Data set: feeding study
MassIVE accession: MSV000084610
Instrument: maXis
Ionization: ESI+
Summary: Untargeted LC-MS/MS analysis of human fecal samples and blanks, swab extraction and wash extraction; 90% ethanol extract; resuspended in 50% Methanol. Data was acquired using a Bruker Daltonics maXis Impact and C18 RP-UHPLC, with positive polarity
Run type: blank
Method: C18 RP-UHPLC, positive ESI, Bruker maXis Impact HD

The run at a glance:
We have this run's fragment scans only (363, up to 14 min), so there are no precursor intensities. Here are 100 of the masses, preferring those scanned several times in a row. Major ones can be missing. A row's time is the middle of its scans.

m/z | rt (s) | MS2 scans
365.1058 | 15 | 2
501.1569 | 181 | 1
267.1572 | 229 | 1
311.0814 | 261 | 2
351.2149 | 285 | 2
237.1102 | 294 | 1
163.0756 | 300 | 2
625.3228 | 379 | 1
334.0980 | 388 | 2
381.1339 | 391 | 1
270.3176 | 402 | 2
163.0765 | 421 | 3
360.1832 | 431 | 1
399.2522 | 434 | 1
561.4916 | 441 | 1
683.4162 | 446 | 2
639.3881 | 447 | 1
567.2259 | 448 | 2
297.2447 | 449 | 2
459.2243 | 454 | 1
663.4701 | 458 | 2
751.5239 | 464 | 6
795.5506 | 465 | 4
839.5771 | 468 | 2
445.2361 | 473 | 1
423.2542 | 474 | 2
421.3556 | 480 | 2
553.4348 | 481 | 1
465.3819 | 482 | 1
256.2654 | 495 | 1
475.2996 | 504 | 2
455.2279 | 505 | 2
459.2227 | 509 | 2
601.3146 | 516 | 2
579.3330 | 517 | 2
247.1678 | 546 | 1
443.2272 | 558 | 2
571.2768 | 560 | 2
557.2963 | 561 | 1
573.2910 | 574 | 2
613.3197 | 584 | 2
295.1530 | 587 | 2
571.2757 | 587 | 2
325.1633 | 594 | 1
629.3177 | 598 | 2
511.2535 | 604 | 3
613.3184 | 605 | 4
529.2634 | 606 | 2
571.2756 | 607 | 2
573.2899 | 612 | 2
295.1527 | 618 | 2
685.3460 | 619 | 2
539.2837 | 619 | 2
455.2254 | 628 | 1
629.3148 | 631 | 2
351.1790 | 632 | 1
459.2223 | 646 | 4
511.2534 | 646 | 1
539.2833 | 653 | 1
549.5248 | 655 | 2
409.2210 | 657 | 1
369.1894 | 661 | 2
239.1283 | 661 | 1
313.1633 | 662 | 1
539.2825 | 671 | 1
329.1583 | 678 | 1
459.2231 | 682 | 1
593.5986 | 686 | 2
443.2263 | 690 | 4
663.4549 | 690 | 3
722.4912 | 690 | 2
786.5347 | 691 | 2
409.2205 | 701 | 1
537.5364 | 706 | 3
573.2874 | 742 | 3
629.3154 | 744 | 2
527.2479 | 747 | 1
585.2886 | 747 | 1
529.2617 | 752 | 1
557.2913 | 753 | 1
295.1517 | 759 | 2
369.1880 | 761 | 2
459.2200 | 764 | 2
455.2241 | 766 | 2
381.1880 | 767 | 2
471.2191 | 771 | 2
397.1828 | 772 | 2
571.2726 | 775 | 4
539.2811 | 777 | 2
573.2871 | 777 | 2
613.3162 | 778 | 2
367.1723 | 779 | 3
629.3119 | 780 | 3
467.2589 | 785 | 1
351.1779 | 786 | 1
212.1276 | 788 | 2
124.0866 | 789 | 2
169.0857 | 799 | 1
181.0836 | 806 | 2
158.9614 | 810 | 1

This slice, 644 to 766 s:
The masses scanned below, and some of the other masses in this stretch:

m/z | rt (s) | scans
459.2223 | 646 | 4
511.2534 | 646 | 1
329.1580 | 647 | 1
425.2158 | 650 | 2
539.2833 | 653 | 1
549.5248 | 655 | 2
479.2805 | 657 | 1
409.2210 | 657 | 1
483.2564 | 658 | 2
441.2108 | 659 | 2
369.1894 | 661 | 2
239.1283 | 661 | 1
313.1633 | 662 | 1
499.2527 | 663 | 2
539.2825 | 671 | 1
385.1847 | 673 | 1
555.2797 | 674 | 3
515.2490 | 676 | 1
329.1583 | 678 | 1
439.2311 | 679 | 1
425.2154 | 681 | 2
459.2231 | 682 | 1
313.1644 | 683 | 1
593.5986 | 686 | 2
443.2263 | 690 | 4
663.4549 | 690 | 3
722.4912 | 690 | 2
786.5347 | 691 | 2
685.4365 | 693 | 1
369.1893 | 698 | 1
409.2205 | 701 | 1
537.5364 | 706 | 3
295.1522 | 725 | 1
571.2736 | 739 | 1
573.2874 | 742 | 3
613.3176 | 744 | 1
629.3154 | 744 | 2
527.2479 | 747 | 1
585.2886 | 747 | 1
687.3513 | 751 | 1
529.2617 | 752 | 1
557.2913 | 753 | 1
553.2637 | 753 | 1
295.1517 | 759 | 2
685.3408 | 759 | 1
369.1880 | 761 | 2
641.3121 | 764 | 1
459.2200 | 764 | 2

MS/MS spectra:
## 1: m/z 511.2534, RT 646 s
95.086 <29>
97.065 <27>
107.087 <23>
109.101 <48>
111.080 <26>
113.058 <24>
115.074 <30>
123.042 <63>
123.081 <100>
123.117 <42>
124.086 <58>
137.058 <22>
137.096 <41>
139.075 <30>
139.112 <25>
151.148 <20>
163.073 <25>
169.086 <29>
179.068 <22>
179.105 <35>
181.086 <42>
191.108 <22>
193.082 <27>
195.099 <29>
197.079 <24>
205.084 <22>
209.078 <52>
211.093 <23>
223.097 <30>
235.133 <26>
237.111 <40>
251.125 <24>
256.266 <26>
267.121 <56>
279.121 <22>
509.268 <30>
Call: Tentative composition C22H35N6O8+. This spectrum alone may not be enough to confirm it. Confidence 0.56.
Fragment ions: m/z 95.086 C7H11+; m/z 97.065 C6H9O+; m/z 109.101 C8H13+; m/z 111.080 C7H11O+; m/z 123.117 C9H15+; m/z 124.086 C6H10N3+; m/z 139.075 C8H11O2+; m/z 139.112 C9H15O+; m/z 151.148 C11H19+; m/z 169.086 C9H13O3+; m/z 191.108 C12H15O2+

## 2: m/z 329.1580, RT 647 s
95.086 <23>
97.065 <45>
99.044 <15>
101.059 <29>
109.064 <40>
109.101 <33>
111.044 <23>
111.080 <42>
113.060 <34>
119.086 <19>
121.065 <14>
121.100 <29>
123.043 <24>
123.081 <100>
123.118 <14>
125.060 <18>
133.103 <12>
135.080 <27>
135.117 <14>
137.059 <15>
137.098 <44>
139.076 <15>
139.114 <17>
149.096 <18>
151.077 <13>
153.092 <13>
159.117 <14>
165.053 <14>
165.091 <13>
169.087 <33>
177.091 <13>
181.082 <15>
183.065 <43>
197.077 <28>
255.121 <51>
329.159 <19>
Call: Tentative formulas, best first: C16H25O7+, score 0.32. Precursor loses C6H12O6 to 149.096. Fragments with one fitting formula: 123.118 C9H15+, 95.086 C7H11+.

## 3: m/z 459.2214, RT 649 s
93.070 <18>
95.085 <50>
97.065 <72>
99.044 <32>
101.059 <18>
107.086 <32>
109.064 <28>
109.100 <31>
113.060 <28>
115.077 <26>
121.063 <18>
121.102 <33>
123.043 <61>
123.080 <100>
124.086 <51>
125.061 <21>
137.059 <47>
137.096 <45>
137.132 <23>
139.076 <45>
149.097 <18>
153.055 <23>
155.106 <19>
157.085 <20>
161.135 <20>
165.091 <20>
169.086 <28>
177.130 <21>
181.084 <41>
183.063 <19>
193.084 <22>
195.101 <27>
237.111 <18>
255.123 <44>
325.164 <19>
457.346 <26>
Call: Tentative formulas, best first: C22H35O10+, score 0.43; C20H36NaO10+, score 0.09.

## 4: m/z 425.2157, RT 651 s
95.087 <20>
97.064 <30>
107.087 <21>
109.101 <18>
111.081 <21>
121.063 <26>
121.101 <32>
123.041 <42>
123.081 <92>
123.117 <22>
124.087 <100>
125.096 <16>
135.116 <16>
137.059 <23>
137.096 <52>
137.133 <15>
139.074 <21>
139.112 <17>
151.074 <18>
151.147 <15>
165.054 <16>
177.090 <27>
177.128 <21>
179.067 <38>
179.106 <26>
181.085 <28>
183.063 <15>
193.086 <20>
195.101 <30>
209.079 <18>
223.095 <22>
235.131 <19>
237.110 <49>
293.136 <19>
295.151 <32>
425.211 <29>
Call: Tentative composition C20H34NaO8+. This spectrum alone may not be enough to confirm it. Confidence 0.67.
Fragment ions: m/z 107.087 C8H11+; m/z 109.101 C8H13+; m/z 111.081 C7H11O+; m/z 123.117 C9H15+; m/z 125.096 C8H13O+; m/z 137.133 C10H17+; m/z 139.112 C9H15O+; m/z 165.054 C9H9O3+; m/z 177.128 C12H17O+; m/z 183.063 C7H12NaO4+; m/z 293.136 C14H22NaO5+; m/z 425.211 C20H34NaO8+ precursor

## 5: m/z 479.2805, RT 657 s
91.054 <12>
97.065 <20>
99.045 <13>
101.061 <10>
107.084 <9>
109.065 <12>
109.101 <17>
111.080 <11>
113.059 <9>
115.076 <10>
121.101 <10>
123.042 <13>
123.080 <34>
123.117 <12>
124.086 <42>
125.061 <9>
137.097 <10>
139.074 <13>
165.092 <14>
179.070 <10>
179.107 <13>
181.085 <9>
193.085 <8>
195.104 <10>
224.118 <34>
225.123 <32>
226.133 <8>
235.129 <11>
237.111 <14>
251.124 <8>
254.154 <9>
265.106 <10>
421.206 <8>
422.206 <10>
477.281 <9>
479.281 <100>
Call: Unknown.

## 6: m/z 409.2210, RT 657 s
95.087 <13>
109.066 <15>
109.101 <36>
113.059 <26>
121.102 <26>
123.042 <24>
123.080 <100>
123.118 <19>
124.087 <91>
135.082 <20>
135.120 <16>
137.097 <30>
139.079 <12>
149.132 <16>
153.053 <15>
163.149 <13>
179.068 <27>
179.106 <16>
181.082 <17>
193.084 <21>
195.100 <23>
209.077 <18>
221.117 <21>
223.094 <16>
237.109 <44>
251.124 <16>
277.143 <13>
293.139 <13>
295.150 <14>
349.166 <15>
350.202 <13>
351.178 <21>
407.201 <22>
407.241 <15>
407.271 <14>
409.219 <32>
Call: Tentative composition C20H34NaO7+. This spectrum alone may not be enough to confirm it. Confidence 0.51.
Fragment ions: m/z 95.087 C7H11+; m/z 109.066 C7H9O+; m/z 109.101 C8H13+; m/z 113.059 C6H9O2+; m/z 123.118 C9H15+; m/z 135.082 C9H11O+; m/z 149.132 C11H17+; m/z 163.149 C12H19+; m/z 223.094 C10H16NaO4+; m/z 251.124 C12H20NaO4+; m/z 277.143 C14H22NaO4+; m/z 409.219 C20H34NaO7+ precursor

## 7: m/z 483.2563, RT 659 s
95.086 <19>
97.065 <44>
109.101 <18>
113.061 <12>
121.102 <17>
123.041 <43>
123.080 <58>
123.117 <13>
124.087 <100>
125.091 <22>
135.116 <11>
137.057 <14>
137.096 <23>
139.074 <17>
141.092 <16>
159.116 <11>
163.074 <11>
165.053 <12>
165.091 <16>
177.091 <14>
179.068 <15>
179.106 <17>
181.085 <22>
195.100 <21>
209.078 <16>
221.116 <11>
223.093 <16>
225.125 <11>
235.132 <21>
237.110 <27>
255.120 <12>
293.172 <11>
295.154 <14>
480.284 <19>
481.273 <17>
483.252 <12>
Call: Fragments with one fitting formula: 123.117 C9H15+, 95.086 C7H11+.

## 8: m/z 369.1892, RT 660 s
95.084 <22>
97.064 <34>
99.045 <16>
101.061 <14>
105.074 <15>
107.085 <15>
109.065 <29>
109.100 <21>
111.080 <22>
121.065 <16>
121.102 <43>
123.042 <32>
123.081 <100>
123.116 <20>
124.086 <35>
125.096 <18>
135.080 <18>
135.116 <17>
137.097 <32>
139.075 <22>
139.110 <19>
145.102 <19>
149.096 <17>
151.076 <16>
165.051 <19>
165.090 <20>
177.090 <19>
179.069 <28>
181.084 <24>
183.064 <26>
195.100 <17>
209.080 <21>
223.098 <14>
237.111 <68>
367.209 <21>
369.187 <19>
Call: Tentative composition C19H29O7+. This spectrum alone may not be enough to confirm it. Confidence 0.64.
Fragment ions: m/z 95.084 C7H11+; m/z 97.064 C6H9O+; m/z 99.045 C5H7O2+; m/z 101.061 C5H9O2+; m/z 107.085 C8H11+; m/z 109.065 C7H9O+; m/z 109.100 C8H13+; m/z 111.080 C7H11O+; m/z 123.116 C9H15+; m/z 125.096 C8H13O+; m/z 135.080 C9H11O+; m/z 135.116 C10H15+; m/z 139.075 C8H11O2+; m/z 139.110 C9H15O+; m/z 145.102 C11H13+; m/z 149.096 C10H13O+; m/z 151.076 C9H11O2+; m/z 165.090 C10H13O2+; m/z 183.064 C9H11O4+; m/z 223.098 C12H15O4+; m/z 369.187 C19H29O7+ precursor

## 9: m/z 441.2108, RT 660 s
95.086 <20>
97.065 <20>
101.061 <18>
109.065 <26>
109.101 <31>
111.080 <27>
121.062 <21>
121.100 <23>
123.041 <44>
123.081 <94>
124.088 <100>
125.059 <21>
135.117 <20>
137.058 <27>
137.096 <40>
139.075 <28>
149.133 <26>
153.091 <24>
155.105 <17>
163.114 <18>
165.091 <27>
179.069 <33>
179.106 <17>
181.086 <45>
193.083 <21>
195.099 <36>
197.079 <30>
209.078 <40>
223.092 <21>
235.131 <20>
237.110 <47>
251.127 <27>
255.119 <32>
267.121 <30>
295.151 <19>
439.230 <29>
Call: Tentative formulas, best first: C20H34NaO9+, score 0.09. Fragments with one fitting formula: 149.133 C11H17+, 95.086 C7H11+.

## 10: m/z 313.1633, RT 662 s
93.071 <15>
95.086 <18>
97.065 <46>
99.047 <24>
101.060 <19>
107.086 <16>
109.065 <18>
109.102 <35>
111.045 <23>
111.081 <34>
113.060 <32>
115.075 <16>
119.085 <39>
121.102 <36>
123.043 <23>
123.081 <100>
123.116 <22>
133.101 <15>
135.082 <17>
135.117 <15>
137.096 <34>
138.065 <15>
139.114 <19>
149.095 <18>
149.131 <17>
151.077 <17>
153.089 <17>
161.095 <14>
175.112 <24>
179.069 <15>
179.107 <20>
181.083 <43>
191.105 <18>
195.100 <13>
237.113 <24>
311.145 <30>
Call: Precursor loses C6H12O6 to 133.101. Fragments with one fitting formula: 109.102 C8H13+, 93.071 C7H9+.

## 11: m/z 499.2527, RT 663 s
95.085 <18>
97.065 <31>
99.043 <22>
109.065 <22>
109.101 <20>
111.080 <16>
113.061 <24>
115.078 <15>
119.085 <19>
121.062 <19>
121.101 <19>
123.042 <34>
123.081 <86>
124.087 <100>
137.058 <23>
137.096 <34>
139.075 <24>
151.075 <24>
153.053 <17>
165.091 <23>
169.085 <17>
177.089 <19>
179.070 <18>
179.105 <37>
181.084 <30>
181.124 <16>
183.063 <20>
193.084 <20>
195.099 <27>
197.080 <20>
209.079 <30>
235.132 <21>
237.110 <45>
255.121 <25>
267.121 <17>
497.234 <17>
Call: Tentative composition C23H40NaO10+. Confidence 0.56.
Fragment ions: m/z 97.065 C6H9O+; m/z 109.065 C7H9O+; m/z 109.101 C8H13+; m/z 111.080 C7H11O+; m/z 113.061 C6H9O2+; m/z 139.075 C8H11O2+; m/z 151.075 C9H11O2+; m/z 165.091 C10H13O2+; m/z 183.063 C7H12NaO4+

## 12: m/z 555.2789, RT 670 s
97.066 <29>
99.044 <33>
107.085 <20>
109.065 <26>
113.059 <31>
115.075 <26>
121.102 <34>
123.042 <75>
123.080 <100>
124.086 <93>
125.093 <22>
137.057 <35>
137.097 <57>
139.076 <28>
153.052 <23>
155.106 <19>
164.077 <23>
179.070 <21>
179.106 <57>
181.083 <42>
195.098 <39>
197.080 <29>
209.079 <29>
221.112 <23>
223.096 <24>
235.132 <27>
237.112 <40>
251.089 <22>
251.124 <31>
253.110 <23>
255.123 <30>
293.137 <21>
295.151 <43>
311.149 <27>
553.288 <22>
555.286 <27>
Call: Tentative formulas, best first: C26H44NaO11+, score 0.12. Fragments with one fitting formula: 97.066 C6H9O+.

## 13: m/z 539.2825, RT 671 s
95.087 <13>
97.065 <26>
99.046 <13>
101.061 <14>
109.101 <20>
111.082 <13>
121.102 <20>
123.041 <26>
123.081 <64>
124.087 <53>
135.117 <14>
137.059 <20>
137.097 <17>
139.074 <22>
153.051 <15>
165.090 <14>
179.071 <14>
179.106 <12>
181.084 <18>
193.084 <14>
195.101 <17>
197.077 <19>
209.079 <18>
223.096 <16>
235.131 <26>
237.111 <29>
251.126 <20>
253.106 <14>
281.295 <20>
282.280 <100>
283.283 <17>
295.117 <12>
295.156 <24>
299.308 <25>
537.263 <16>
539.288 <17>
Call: Fragments with one fitting formula: 135.117 C10H15+, 111.082 C7H11O+, 99.046 C5H7O2+, 95.087 C7H11+.

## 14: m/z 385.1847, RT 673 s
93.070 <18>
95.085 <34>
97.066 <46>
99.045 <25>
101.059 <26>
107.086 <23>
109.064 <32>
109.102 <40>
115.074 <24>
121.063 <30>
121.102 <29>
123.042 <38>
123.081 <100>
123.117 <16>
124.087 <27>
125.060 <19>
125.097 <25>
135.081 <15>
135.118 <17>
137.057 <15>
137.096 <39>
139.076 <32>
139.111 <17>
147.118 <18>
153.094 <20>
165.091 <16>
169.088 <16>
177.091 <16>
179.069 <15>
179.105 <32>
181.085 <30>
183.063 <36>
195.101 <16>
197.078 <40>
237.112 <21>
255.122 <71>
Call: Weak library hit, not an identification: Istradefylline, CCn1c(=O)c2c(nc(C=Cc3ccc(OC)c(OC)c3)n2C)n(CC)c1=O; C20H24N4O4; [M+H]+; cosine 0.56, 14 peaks. Tentative formulas, best first: C17H30NaO8+, score 0.10. Fragments with one fitting formula: 135.118 C10H15+, 109.102 C8H13+, 107.086 C8H11+, 93.070 C7H9+.

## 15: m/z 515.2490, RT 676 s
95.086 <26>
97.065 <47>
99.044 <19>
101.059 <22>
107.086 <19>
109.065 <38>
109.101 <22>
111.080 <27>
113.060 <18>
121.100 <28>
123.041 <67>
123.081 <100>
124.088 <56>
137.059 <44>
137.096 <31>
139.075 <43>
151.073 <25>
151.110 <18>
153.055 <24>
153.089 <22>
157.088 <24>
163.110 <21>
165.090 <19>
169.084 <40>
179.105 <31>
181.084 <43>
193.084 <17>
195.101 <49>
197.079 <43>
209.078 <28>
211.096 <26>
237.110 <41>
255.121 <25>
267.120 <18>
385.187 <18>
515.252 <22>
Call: Tentative composition C21H35N6O9+. This spectrum alone may not be enough to confirm it. Confidence 0.74.
Fragment ions: m/z 95.086 C7H11+; m/z 97.065 C6H9O+; m/z 99.044 C5H7O2+; m/z 101.059 C5H9O2+; m/z 107.086 C8H11+; m/z 109.065 C7H9O+; m/z 109.101 C8H13+; m/z 111.080 C7H11O+; m/z 113.060 C6H9O2+; m/z 139.075 C8H11O2+; m/z 153.055 C8H9O3+; m/z 157.088 C8H13O3+; m/z 515.252 C21H35N6O9+ precursor

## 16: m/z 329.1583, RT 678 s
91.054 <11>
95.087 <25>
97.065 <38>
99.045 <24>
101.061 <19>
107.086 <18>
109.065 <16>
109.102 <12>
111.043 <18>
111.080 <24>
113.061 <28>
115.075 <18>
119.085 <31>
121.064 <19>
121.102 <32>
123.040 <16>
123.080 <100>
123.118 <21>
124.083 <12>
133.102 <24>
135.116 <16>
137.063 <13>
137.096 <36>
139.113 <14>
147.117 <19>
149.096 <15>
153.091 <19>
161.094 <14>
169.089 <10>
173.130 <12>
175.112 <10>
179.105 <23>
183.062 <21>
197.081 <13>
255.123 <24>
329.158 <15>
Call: Tentative formulas, best first: C14H26NaO7+, score 0.11. Precursor loses C6H12O6 to 149.096. Fragments with one fitting formula: 147.117 C11H15+, 139.113 C9H15O+, 133.102 C10H13+, 123.118 C9H15+, 109.102 C8H13+, 107.086 C8H11+, 101.061 C5H9O2+, 95.087 C7H11+.

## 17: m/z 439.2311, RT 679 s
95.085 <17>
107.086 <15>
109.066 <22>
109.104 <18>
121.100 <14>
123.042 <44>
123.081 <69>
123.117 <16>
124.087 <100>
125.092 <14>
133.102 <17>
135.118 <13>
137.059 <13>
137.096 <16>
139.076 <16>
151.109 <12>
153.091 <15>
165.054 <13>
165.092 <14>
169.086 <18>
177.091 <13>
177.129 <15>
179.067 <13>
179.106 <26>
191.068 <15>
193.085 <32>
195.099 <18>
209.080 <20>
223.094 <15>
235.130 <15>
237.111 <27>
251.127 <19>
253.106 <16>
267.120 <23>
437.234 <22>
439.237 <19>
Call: Tentative formulas, best first: C21H36NaO8+, score 0.13. Fragments with one fitting formula: 135.118 C10H15+, 133.102 C10H13+, 123.117 C9H15+, 107.086 C8H11+.

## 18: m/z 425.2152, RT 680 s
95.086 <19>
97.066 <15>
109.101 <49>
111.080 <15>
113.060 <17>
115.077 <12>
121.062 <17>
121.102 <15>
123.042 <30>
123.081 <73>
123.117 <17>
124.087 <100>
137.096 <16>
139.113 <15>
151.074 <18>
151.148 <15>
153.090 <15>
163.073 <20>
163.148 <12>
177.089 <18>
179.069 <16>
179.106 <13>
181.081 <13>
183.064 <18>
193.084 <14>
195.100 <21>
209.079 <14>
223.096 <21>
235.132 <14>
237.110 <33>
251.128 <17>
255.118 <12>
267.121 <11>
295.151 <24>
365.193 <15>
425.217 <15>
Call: Tentative composition C20H34NaO8+. This spectrum alone may not be enough to confirm it. Confidence 0.68.
Fragment ions: m/z 95.086 C7H11+; m/z 97.066 C6H9O+; m/z 109.101 C8H13+; m/z 113.060 C6H9O2+; m/z 123.117 C9H15+; m/z 139.113 C9H15O+; m/z 151.148 C11H19+; m/z 163.073 C8H12NaO2+; m/z 163.148 C12H19+; m/z 365.193 C18H30NaO6+ loss of C2H4O2

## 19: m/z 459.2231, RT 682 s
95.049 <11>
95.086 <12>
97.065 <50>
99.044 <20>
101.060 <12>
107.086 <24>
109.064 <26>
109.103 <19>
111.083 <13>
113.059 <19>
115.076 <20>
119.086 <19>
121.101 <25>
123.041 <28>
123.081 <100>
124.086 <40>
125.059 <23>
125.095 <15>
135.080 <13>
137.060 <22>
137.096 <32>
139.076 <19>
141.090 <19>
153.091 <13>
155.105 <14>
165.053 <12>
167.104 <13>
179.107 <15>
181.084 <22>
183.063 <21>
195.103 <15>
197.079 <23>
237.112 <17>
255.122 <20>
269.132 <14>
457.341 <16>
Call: Tentative formulas, best first: C23H31N4O6+, score 0.08. Fragments with one fitting formula: 119.086 C9H11+, 107.086 C8H11+, 95.086 C7H11+.

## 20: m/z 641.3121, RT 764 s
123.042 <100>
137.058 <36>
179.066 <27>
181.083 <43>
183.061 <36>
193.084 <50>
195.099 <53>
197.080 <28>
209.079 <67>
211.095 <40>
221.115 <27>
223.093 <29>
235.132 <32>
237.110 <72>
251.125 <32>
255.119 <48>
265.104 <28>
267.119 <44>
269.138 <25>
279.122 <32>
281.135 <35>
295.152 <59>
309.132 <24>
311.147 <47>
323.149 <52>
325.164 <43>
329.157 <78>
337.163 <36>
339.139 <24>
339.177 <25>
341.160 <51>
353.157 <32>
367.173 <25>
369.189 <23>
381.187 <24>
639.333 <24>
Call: Tentative formulas, best first: C30H50NaO13+, score 0.10.

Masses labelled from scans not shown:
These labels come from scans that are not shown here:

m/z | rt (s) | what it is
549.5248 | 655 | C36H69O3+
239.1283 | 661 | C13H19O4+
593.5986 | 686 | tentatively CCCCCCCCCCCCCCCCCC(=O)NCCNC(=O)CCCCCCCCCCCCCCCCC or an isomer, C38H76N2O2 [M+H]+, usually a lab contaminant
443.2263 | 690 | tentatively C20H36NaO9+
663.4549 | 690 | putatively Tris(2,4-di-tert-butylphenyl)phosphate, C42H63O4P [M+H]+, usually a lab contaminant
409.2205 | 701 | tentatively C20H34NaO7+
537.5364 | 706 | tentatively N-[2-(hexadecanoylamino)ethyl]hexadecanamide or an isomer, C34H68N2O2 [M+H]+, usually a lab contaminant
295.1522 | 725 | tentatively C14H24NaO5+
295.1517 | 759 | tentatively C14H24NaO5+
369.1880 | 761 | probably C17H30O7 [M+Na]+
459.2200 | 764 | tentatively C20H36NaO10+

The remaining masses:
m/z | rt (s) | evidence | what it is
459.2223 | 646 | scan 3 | unlabelled
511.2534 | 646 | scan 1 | tentatively C22H35N6O8+
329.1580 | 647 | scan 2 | unlabelled
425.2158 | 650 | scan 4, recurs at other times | tentatively C20H34NaO8+ (perhaps background, or a peak's tail)
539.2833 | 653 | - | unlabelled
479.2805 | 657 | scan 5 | unlabelled
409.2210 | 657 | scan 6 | tentatively C20H34NaO7+
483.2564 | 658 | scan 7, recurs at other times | unlabelled (perhaps background, or a peak's tail)
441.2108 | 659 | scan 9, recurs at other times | unlabelled (perhaps background, or a peak's tail)
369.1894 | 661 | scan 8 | tentatively C19H29O7+
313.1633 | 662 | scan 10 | unlabelled
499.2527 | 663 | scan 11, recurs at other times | tentatively C23H40NaO10+ (perhaps background, or a peak's tail)
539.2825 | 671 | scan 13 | unlabelled
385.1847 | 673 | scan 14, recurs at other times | unlabelled (perhaps background, or a peak's tail)
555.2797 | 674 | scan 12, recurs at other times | unlabelled (perhaps background, or a peak's tail)
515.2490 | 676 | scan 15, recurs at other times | tentatively C21H35N6O9+ (perhaps background, or a peak's tail)
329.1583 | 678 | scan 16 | unlabelled
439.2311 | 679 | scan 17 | unlabelled
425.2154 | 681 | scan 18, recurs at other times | tentatively C20H34NaO8+ (perhaps background, or a peak's tail)
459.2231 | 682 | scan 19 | unlabelled
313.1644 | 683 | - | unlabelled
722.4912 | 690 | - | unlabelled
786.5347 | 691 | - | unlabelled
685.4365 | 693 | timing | probably [M+Na]+ of the molecule that gives 663.4549 (putatively Tris(2,4-di-tert-butylphenyl)phosphate), usually a lab contaminant
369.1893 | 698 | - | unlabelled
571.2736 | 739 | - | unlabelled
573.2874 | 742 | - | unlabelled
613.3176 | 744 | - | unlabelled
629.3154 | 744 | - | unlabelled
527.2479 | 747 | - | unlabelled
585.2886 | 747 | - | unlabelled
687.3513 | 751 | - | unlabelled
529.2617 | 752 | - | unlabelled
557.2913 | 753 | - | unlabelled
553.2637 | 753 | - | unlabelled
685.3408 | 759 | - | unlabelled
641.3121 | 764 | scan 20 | unlabelled

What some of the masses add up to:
- At 690 s, 2 masses probably come from one molecule, putatively Tris(2,4-di-tert-butylphenyl)phosphate (C42H63O4P), usually a lab contaminant: 663.4549 [M+H]+ and 685.4365 [M+Na]+.